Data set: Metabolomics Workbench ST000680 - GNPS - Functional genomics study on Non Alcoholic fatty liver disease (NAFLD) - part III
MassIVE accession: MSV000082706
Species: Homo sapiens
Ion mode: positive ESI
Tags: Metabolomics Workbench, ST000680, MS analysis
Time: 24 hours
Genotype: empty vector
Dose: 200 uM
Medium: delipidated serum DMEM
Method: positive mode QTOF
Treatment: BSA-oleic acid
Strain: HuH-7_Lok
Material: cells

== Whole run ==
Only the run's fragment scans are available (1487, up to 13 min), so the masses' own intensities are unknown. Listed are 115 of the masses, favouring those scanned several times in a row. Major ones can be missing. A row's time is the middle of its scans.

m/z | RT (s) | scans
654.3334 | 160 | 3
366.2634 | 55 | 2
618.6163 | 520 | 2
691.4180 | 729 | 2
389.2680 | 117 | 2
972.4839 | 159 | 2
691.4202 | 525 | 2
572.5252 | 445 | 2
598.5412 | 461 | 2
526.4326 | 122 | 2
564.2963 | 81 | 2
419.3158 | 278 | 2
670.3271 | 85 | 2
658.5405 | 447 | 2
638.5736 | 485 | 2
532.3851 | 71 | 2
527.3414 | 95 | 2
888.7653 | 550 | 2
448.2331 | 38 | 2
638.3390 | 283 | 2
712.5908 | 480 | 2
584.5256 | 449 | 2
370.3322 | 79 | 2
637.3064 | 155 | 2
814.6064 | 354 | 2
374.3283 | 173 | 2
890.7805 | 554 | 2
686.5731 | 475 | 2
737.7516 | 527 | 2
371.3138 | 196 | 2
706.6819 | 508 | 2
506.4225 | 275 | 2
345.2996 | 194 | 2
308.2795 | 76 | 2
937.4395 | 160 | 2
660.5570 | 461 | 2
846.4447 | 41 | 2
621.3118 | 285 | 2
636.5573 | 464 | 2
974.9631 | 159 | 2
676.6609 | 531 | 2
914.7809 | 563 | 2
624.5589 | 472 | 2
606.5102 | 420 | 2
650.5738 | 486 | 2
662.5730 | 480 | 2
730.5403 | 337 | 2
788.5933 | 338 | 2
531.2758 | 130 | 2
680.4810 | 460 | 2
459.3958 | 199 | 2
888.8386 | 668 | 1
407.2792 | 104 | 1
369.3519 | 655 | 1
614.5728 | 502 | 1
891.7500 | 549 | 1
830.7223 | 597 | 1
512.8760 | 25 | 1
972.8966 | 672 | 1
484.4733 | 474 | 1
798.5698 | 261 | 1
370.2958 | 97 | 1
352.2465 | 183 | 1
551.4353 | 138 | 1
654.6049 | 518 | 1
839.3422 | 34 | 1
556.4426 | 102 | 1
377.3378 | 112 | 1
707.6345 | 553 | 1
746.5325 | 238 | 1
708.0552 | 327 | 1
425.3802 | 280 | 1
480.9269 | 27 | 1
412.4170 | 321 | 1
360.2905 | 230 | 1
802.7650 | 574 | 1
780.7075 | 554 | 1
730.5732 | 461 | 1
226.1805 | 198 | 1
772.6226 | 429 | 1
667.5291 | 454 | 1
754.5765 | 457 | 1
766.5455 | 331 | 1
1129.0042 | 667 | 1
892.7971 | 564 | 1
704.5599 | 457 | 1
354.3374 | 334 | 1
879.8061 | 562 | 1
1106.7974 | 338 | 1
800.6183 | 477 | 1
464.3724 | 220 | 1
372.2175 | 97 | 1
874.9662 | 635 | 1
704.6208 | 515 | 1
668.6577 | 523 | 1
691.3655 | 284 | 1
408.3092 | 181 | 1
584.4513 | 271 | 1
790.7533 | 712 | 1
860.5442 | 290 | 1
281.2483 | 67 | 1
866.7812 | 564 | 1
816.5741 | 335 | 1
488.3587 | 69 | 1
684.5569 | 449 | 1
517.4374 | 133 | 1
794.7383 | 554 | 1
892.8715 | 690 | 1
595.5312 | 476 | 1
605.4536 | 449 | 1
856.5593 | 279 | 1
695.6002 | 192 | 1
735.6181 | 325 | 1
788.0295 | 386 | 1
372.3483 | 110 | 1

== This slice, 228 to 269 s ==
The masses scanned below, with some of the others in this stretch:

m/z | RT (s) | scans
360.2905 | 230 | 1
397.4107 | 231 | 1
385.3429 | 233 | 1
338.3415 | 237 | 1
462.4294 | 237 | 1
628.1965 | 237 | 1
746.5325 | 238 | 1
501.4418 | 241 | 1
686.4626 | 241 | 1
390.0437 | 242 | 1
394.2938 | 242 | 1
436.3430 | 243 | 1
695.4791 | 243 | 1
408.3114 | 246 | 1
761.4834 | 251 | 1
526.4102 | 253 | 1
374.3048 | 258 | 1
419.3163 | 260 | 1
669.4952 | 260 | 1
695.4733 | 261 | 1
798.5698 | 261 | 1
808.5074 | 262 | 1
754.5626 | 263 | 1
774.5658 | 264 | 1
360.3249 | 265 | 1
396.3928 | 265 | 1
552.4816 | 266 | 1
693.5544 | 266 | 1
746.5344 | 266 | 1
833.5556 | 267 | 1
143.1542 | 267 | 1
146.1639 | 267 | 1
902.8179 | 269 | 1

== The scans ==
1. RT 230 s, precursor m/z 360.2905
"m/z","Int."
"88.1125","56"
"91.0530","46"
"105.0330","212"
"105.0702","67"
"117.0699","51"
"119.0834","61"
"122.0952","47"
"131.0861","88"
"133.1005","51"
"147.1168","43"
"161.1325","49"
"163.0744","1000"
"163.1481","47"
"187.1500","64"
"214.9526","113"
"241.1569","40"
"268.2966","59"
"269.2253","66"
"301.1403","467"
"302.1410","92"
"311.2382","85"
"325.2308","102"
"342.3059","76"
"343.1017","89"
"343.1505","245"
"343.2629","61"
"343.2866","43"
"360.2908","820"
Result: By mass alone: 133.1005 C10H13+, 131.0861 C10H11+, 117.0699 C9H9+, 105.0702 C8H9+, 88.1125 C5H14N+.

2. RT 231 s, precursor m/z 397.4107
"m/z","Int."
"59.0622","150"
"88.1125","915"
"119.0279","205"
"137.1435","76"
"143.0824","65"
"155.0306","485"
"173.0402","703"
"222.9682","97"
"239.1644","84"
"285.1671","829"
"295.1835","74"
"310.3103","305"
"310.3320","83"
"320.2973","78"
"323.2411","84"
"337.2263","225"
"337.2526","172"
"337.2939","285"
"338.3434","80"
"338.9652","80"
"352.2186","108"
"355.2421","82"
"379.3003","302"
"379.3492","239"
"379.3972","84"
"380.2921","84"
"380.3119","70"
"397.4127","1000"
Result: By mass alone: 88.1125 C5H14N+.

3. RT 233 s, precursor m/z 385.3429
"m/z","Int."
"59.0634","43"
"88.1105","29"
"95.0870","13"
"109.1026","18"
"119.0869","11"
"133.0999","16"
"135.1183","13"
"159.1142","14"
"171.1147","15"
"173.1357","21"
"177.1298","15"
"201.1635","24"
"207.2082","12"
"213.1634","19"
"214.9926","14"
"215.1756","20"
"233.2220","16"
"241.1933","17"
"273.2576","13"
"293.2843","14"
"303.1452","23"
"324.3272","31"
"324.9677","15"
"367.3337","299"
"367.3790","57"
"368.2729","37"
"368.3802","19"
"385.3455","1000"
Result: Candidate ion formulas, none certain: C22H45N2O3+ 0.86. If right, neutral C22H44N2O3, [M+H]+. If C22H45N2O3+: peaks explained: 367.3337 C22H43N2O2+, 324.3272 C21H42NO+, 293.2843 C20H37O+, 273.2576 C20H33+, 233.2220 C12H29N2O2+, 215.1756 C11H23N2O2+, 201.1635 C15H21+.

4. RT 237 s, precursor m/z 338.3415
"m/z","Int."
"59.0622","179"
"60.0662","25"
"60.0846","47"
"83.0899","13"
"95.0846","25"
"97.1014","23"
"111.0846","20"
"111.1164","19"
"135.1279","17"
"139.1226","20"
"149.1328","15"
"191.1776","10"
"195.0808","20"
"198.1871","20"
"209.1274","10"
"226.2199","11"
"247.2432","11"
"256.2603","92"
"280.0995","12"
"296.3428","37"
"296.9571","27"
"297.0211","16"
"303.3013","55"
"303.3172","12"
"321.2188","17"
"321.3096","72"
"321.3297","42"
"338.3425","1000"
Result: Best ion formula, uncertain: C22H44NO+.

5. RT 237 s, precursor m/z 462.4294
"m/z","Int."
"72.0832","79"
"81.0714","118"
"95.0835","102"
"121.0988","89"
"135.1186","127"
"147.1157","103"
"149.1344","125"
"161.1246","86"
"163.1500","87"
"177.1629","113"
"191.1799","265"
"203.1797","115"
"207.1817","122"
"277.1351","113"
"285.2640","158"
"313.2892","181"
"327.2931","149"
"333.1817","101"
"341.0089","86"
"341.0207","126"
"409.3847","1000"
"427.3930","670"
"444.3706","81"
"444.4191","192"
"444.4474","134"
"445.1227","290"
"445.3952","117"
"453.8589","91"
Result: Candidate ion formulas, none certain: C30H56NO2+ 0.83. If right, neutral C30H55NO2, [M+H]+. If C30H56NO2+: assigned ions: 444.4191 C30H54NO+, 427.3930 C30H51O+, 409.3847 C30H49+, 203.1797 C15H23+, 191.1799 C14H23+, 177.1629 C13H21+. Losses from the precursor: H2O to 444.4191, H2O + NH3 to 427.3930.

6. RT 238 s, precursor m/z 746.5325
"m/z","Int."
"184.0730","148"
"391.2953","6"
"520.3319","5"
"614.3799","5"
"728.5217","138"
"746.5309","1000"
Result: Probably PC 32:2;O, C40H76NO9P, as [M+H]+. Estimated probability 0.82.
Annotated peaks:
746.5309 C40H77NO9P+ precursor
728.5217 C40H75NO8P+
184.0730 C5H15NO4P+

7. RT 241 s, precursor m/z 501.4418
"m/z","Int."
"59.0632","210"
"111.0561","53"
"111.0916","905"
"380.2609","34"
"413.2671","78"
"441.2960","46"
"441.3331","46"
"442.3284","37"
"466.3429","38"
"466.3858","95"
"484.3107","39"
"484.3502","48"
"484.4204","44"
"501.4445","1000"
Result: Candidate ion formulas, none certain: C32H57N2O2+ 0.15. By mass alone: 111.0916 C6H11N2+, 111.0561 C5H7N2O+.

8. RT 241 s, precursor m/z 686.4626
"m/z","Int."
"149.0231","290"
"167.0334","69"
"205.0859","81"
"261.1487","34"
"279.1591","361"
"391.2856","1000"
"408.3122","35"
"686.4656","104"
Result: Best ion formula, uncertain: C40H64NO8+. Another ion of the same compound would help confirm this. Estimated probability 0.72.
Annotated peaks:
686.4656 C40H64NO8+ precursor
391.2856 C24H39O4+
279.1591 C16H23O4+
205.0859 C12H13O3+
167.0334 C8H7O4+
149.0231 C8H5O3+

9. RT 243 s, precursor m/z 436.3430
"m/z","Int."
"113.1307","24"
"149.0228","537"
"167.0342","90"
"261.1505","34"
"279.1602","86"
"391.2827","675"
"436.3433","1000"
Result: Likely formula C26H42O4 ([M+NH4]+, ion C26H46NO4+). Estimated probability 0.94. Likely class: Benzene and substituted derivatives.
Annotated peaks:
436.3433 C26H46NO4+ precursor
391.2827 C24H39O4+
279.1602 C16H23O4+
167.0342 C8H7O4+
149.0228 C8H5O3+

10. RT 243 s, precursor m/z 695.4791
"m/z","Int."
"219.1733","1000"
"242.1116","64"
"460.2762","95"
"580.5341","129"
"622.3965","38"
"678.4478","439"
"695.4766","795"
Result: Best ion formula, uncertain: C40H63N4O6+. Estimated probability 0.67.
Annotated peaks:
695.4766 C40H63N4O6+ precursor
678.4478 C40H60N3O6+
219.1733 C15H23O+

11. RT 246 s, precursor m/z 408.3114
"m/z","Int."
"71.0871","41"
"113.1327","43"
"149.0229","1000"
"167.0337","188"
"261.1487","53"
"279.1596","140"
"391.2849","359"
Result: Likely formula C24H38O4 ([M+NH4]+, ion C24H42NO4+). Estimated probability 0.87. Likely class: Benzene and substituted derivatives.
Annotated peaks:
391.2849 C24H39O4+
279.1596 C16H23O4+
167.0337 C8H7O4+
149.0229 C8H5O3+
113.1327 C8H17+

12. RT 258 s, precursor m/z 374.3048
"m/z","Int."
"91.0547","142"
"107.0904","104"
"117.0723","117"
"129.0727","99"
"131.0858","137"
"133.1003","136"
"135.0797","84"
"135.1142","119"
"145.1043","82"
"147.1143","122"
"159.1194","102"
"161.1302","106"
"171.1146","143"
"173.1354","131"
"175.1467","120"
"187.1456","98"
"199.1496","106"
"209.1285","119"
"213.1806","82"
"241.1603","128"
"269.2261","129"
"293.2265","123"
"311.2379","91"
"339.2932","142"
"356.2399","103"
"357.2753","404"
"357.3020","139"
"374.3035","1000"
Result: The ion is C24H40NO2+.

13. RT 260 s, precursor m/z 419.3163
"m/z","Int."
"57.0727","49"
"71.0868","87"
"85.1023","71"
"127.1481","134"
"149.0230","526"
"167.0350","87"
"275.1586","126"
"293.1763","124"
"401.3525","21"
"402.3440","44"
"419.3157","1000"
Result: Likely formula C26H42O4 ([M+H]+, ion C26H43O4+). Estimated probability 0.88. Likely class: Benzene and substituted derivatives. A better scan would help confirm this.
Annotated peaks:
419.3157 C26H43O4+ precursor
293.1763 C17H25O4+
149.0230 C8H5O3+
127.1481 C9H19+

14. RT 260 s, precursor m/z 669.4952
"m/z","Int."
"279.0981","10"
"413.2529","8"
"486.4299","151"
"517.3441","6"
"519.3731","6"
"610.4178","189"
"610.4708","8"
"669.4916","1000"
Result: Likely formula C35H71N2O6P ([M+Na]+, ion C35H71N2NaO6P+). Estimated probability 0.83. Likely class: Sphingolipids.
Annotated peaks:
669.4916 C35H71N2NaO6P+ precursor
610.4178 C32H62NNaO6P+
413.2529 C19H39N2NaO4P+

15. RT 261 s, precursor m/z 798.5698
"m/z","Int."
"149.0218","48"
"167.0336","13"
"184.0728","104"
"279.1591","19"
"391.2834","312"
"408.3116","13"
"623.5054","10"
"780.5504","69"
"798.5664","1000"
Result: A weak lead: PC 36:4;O, C44H80NO9P, [M+H]+. A better scan would help confirm this. Estimated probability 0.67.
Annotated peaks:
798.5664 C44H81NO9P+ precursor
780.5504 C44H79NO8P+
408.3116 C24H42NO4+
391.2834 C24H39O4+
279.1591 C16H23O4+
184.0728 C5H15NO4P+
167.0336 C8H7O4+

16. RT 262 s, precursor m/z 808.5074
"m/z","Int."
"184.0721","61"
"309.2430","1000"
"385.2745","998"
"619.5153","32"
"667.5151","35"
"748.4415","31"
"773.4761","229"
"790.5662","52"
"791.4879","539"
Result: Best ion formula, uncertain: C44H75NO10P+.
Annotated peaks:
791.4879 C44H72O10P+
773.4761 C44H70O9P+
385.2745 C25H37O3+
309.2430 C19H33O3+
184.0721 C5H15NO4P+

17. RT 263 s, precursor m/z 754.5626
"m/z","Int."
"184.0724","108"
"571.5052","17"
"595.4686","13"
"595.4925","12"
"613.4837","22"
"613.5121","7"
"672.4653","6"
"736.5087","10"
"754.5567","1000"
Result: Candidate ion formulas, none certain: C46H76NO7+ 0.36.

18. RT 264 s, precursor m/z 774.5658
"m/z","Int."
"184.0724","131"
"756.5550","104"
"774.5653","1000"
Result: A weak lead: PC 34:2;O, C42H80NO9P, [M+H]+. Estimated probability 0.68.
Annotated peaks:
774.5653 C42H81NO9P+ precursor
756.5550 C42H79NO8P+
184.0724 C5H15NO4P+

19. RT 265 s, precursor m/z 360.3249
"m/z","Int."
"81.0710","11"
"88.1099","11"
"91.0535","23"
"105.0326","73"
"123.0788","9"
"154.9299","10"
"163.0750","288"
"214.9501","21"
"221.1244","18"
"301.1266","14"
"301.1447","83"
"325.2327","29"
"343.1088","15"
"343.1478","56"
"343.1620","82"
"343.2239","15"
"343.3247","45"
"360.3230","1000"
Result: The ion is C22H43NNaO+. Another ion of the same compound would help confirm this.

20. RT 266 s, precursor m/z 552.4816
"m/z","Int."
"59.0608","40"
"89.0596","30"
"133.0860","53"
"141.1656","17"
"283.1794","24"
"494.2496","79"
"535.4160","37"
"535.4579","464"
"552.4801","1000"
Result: [M+NH4]+ of C30H62O7; a weak lead is CCCCCCCCCCCCCCCCCCOCCOCCOCCOCCOCCOCCO or something close to it. Estimated probability 0.52.
Annotated peaks:
552.4801 C30H66NO7+ precursor
535.4579 C30H63O7+

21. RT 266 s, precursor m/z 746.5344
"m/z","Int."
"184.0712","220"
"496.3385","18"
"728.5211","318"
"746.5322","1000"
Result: A weak lead: PC 32:2;O, C40H76NO9P, [M+H]+. Estimated probability 0.63.
Annotated peaks:
746.5322 C40H77NO9P+ precursor
728.5211 C40H75NO8P+
496.3385 C24H51NO7P+

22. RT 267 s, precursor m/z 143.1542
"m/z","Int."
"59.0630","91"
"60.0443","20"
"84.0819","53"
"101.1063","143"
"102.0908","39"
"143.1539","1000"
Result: Likely formula C8H18N2 ([M+H]+, ion C8H19N2+).

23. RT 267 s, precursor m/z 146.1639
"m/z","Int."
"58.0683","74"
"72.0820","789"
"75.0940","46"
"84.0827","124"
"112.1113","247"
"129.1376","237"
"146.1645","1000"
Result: Losses from the precursor: NH3 to 129.1376. By mass alone: 129.1376 C7H17N2+.

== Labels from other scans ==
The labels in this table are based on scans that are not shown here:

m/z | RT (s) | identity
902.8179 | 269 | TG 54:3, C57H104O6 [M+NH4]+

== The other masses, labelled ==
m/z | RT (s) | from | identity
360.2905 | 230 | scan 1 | not assigned
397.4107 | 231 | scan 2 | not assigned
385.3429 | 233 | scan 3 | not assigned
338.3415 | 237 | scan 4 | tentatively C22H44NO+
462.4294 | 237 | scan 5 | not assigned
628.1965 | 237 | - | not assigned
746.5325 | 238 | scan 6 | likely PC 32:2;O, C40H76NO9P [M+H]+
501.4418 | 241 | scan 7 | not assigned
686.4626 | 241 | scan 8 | tentatively C40H64NO8+
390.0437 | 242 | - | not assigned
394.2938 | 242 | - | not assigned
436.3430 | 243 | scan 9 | probably C26H42O4 [M+NH4]+
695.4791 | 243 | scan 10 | tentatively C40H63N4O6+
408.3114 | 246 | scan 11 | probably C24H38O4 [M+NH4]+
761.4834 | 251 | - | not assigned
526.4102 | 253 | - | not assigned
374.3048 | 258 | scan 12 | probably C24H40NO2+
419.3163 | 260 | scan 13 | probably C26H42O4 [M+H]+
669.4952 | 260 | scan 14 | probably C35H71N2O6P [M+Na]+
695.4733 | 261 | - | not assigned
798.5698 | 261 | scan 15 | tentatively PC 36:4;O, C44H80NO9P [M+H]+
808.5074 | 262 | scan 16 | tentatively C44H75NO10P+
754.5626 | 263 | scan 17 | not assigned
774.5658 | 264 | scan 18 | tentatively PC 34:2;O, C42H80NO9P [M+H]+
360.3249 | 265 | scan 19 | probably C22H43NNaO+
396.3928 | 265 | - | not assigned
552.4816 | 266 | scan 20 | tentatively CCCCCCCCCCCCCCCCCCOCCOCCOCCOCCOCCOCCO or an isomer, C30H62O7 [M+NH4]+, usually a lab contaminant
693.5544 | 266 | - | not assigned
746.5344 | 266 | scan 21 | tentatively PC 32:2;O, C40H76NO9P [M+H]+
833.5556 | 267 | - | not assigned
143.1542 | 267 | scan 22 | probably C8H18N2 [M+H]+
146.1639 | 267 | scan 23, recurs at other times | not assigned (perhaps background, or a peak's tail)